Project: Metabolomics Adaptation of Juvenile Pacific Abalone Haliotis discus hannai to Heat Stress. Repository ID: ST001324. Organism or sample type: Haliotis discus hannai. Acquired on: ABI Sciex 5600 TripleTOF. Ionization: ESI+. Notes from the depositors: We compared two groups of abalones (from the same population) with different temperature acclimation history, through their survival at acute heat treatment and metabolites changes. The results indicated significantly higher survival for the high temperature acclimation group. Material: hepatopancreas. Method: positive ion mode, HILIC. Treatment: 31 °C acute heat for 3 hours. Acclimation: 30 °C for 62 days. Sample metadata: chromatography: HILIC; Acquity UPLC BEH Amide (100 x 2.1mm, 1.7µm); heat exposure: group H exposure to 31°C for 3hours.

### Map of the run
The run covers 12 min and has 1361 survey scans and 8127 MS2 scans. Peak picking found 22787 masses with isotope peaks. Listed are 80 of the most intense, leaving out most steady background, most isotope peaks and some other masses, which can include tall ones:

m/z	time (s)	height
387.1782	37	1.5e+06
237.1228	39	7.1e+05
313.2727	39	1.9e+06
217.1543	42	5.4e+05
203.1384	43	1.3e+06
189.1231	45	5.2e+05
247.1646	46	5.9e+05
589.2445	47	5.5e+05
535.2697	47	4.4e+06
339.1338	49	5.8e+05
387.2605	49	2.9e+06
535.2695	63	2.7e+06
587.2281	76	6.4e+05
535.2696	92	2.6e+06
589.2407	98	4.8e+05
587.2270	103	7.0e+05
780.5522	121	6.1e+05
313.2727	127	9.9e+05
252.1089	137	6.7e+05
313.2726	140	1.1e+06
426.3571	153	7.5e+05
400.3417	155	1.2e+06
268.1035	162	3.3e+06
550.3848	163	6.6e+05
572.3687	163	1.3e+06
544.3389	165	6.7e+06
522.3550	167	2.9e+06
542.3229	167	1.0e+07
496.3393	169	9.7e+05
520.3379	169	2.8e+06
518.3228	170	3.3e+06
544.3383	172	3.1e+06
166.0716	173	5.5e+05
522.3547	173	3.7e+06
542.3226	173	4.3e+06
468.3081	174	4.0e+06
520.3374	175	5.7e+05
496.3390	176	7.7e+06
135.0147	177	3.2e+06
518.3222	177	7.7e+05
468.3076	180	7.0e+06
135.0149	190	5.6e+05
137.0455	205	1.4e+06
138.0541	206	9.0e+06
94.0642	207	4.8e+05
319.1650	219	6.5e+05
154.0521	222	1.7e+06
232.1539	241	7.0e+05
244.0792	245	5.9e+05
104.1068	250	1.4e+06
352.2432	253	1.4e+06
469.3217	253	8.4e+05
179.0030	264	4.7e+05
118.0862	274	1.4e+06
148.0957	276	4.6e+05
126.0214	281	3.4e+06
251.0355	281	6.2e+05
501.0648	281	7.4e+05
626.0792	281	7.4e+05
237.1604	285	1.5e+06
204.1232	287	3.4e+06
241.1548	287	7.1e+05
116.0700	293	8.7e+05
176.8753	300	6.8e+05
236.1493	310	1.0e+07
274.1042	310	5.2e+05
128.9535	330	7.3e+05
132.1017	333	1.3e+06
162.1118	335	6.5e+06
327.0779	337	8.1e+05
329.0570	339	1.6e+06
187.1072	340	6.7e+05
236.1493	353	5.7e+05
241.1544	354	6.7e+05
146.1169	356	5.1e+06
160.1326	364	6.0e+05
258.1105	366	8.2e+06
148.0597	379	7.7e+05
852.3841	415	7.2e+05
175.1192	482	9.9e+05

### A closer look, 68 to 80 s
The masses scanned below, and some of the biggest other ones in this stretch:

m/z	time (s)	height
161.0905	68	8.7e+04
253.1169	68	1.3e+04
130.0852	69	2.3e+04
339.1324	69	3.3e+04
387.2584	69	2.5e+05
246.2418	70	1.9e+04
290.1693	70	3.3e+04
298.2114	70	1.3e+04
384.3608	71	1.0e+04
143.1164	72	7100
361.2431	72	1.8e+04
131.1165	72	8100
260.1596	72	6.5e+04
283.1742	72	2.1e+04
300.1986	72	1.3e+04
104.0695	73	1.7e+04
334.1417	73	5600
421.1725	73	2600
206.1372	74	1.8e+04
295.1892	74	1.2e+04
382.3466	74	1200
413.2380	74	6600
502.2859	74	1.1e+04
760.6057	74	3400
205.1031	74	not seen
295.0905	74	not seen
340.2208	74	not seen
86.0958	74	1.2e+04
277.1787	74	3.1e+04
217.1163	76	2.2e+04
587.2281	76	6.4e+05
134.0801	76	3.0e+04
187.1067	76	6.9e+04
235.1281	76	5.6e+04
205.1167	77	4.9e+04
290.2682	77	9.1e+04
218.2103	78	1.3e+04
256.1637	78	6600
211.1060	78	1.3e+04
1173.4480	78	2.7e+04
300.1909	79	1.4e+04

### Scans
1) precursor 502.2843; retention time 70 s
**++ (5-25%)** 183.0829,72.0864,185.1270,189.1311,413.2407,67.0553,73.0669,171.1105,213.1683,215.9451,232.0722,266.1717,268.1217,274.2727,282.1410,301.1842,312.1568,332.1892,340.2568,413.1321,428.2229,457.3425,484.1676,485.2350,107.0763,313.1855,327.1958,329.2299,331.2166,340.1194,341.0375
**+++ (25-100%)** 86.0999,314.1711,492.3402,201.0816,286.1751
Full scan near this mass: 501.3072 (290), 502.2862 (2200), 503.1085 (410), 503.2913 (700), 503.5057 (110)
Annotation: Small ions: 73.0669 C4H9O+, 67.0553 C5H7+.

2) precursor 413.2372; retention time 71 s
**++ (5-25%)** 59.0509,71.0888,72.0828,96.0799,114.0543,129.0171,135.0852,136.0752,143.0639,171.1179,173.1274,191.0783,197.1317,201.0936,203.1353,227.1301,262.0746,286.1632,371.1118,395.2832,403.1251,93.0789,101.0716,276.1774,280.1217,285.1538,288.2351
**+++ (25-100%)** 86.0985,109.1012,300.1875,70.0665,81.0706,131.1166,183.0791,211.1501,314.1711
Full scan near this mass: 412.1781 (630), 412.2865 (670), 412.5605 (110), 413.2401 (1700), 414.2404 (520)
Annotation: Small ions: 86.0985 C5H12N+, 81.0706 C6H9+, 72.0828 C4H10N+, 70.0665 C4H8N+, 59.0509 C3H7O+. Commonly read as 86.0985 (leucine or isoleucine immonium), 70.0665 (proline immonium), though other structures fit.

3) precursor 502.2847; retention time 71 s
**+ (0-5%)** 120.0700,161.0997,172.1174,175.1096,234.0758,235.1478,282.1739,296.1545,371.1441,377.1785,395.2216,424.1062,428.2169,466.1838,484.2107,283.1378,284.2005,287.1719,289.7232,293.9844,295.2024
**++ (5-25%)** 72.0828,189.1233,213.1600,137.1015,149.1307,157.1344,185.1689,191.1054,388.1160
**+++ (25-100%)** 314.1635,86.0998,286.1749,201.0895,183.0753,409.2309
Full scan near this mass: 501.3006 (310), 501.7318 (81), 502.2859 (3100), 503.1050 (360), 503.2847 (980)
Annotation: Best ion formula, uncertain: C22H40N5O8+. This spectrum alone may not be enough to confirm it.

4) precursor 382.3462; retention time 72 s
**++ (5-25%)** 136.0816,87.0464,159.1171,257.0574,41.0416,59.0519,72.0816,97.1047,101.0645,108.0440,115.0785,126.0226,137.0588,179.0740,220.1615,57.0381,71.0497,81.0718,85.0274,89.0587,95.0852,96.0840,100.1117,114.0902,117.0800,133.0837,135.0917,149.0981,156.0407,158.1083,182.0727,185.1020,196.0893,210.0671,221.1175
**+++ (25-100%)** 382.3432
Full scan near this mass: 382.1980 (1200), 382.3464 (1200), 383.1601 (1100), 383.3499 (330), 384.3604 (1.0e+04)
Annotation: Small ions: 100.1117 C6H14N+, 81.0718 C6H9+, 72.0816 C4H10N+. The spectrum may be mixed.

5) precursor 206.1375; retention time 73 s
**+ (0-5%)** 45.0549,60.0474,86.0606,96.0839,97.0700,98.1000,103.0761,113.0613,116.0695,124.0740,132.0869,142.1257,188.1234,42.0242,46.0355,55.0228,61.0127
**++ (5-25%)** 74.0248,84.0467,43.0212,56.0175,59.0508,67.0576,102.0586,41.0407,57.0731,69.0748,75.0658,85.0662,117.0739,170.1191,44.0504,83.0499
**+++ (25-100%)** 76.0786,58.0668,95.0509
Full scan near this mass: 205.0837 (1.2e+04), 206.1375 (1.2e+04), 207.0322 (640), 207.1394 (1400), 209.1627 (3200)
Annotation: Best ion formula, uncertain: C9H20NO4+. This scan alone may not settle the call. Some main peaks are unassigned, so the spectrum may be mixed.

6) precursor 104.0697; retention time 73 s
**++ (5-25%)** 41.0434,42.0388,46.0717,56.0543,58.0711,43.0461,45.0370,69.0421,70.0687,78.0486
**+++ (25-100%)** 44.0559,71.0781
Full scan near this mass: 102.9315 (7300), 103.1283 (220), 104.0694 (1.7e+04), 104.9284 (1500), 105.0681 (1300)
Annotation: The ion is C4H10NO2+. Some main peaks are unassigned, so the spectrum may be mixed.

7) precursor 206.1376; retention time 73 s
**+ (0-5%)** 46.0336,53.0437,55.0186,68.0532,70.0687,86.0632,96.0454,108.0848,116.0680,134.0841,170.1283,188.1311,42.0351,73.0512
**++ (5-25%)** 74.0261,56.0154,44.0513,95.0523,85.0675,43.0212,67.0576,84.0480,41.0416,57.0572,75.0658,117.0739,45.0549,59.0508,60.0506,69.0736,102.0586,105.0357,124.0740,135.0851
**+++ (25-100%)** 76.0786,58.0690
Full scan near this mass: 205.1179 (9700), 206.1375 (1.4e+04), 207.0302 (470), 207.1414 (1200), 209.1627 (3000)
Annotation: Best ion formula, uncertain: C9H20NO4+. This scan alone may not settle the call. Some main peaks are unassigned, so the spectrum may be mixed.

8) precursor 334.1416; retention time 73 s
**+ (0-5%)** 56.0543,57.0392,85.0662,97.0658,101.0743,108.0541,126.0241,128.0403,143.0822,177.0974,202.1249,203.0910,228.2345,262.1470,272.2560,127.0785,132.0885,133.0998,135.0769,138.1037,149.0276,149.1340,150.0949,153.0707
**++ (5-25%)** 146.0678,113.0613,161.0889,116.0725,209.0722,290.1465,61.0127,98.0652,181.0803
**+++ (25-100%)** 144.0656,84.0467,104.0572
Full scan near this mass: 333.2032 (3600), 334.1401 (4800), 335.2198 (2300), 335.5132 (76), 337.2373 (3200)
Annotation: C13H24N3O5S+; most likely C13H23N3O5S as [M+H]+. No structure assigned. Likely class: Carboxylic acids and derivatives.
Structure candidates for C13H23N3O5S [M+H]+, most likely first: 22% COC(=O)C(CCC(N)=O)NC(=O)C(CCSC)NC(C)=O (in silico); 78% something else

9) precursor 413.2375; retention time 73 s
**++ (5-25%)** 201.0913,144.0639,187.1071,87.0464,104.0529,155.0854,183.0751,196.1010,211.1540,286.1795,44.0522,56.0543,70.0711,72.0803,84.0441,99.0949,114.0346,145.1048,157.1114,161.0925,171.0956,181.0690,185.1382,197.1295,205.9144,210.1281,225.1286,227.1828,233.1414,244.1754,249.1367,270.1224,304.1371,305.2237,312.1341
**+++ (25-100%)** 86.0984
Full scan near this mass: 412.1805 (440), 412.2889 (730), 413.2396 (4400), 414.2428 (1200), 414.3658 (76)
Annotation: Small ions: 161.0925 C6H13N2O3+, 86.0984 C5H12N+, 72.0803 C4H10N+. Commonly read as 86.0984 (leucine or isoleucine immonium), though other structures fit.

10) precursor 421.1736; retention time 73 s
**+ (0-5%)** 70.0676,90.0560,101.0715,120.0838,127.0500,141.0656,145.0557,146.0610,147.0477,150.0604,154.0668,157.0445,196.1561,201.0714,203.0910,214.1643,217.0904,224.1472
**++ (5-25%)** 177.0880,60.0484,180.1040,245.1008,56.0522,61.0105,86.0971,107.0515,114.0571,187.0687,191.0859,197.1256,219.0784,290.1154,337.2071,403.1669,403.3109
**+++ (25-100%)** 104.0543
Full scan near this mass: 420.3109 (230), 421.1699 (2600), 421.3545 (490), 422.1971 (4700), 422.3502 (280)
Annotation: Small ions: 114.0571 C5H8NO2+, 86.0971 C5H12N+. Ranked ion formulas (unconfirmed): C16H29N4O7S+ 0.12.

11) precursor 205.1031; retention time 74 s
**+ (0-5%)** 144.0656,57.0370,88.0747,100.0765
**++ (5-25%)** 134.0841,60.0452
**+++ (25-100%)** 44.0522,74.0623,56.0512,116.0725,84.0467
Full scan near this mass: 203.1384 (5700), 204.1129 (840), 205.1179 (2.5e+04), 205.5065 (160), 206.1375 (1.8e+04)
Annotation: Small ions: 116.0725 C5H10NO2+, 60.0452 C2H6NO+, 56.0512 C3H6N+.

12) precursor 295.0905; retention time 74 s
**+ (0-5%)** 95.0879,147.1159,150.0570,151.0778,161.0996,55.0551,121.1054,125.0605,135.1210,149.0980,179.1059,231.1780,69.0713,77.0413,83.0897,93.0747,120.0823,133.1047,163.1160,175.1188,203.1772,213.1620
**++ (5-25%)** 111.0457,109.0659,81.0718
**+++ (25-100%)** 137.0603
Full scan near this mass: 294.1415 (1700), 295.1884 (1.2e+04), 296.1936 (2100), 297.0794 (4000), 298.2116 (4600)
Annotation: Small ions: 81.0718 C6H9+. Ranked ion formulas (unconfirmed): C13H15N2O6+ 0.31.

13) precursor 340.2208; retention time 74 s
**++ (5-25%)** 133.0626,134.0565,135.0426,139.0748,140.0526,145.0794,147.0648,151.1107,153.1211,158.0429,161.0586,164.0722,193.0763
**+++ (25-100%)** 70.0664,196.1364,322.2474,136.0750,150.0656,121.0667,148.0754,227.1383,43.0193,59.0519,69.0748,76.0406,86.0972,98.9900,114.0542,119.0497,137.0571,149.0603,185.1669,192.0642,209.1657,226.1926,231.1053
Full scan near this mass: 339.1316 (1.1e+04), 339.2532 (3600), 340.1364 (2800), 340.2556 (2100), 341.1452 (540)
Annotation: Small ions: 86.0972 C5H12N+, 76.0406 C2H6NO2+, 70.0664 C4H8N+, 43.0193 C2H3O+. Commonly read as 86.0972 (leucine or isoleucine immonium), 70.0664 (proline immonium), though other structures fit.

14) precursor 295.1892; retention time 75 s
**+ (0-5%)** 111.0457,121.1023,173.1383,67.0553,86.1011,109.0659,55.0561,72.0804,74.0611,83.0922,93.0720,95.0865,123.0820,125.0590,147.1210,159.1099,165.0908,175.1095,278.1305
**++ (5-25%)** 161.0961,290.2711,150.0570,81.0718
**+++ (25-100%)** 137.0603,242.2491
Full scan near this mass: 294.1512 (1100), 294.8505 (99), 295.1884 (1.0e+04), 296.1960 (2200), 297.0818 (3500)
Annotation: Assigned ions: 161.0961 C11H13O+, 137.0603 C8H9O2+, 81.0718 C6H9+. Best ion formula, uncertain: C17H27O4+.
Structure candidates for C17H26O4 [M+H]+, most likely first: 14% 10-(4-hydroxy-3-methoxyphenyl)decanoic acid, COc1cc(CCCCCCCCCC(=O)O)ccc1O; 86% something else

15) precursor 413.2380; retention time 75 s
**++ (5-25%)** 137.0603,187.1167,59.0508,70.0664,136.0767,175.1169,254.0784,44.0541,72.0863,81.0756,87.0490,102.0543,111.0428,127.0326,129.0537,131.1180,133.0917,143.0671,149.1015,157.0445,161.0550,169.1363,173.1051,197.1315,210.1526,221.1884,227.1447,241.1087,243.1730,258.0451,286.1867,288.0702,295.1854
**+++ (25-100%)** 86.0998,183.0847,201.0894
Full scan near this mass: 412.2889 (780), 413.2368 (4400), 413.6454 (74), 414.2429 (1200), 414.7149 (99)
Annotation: Small ions: 169.1363 C9H17N2O+, 102.0543 C4H8NO2+, 70.0664 C4H8N+, 59.0508 C3H7O+.

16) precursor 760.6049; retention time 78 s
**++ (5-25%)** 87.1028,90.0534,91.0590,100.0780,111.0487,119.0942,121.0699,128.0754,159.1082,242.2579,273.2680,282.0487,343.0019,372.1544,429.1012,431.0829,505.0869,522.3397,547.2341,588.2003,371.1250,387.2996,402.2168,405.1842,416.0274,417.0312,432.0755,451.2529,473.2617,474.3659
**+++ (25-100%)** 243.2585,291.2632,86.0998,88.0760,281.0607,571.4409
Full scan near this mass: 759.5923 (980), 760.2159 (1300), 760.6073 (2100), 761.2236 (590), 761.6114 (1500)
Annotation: Small ions: 100.0780 C5H10NO+, 88.0760 C4H10NO+.

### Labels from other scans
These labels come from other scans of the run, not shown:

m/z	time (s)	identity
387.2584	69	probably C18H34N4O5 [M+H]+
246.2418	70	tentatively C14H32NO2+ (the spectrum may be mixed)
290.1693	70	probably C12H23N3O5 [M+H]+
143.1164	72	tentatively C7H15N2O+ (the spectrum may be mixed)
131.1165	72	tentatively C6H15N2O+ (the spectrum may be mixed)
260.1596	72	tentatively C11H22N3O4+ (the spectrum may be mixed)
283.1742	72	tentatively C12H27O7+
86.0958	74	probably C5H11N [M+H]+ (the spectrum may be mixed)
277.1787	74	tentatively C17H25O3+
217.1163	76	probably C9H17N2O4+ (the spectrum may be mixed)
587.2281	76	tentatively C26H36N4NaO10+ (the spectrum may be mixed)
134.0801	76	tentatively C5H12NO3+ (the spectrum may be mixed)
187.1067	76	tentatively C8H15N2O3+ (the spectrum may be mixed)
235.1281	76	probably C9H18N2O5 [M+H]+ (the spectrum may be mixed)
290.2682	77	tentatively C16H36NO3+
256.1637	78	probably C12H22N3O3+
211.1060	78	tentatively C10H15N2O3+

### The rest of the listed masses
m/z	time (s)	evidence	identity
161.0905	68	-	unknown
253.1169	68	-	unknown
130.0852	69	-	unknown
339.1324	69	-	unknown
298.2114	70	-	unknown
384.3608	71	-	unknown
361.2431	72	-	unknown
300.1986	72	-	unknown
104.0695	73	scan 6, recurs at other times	probably C4H10NO2+ (the spectrum may be mixed) (perhaps background, or a peak's tail)
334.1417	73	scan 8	probably C13H23N3O5S [M+H]+
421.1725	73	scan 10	unknown
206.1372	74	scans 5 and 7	tentatively C9H20NO4+ (the spectrum may be mixed)
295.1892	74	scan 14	tentatively C17H27O4+
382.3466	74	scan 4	unknown
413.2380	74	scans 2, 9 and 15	unknown
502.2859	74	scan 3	tentatively C22H40N5O8+
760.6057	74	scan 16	unknown
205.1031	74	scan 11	unknown
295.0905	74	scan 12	unknown
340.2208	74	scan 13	unknown
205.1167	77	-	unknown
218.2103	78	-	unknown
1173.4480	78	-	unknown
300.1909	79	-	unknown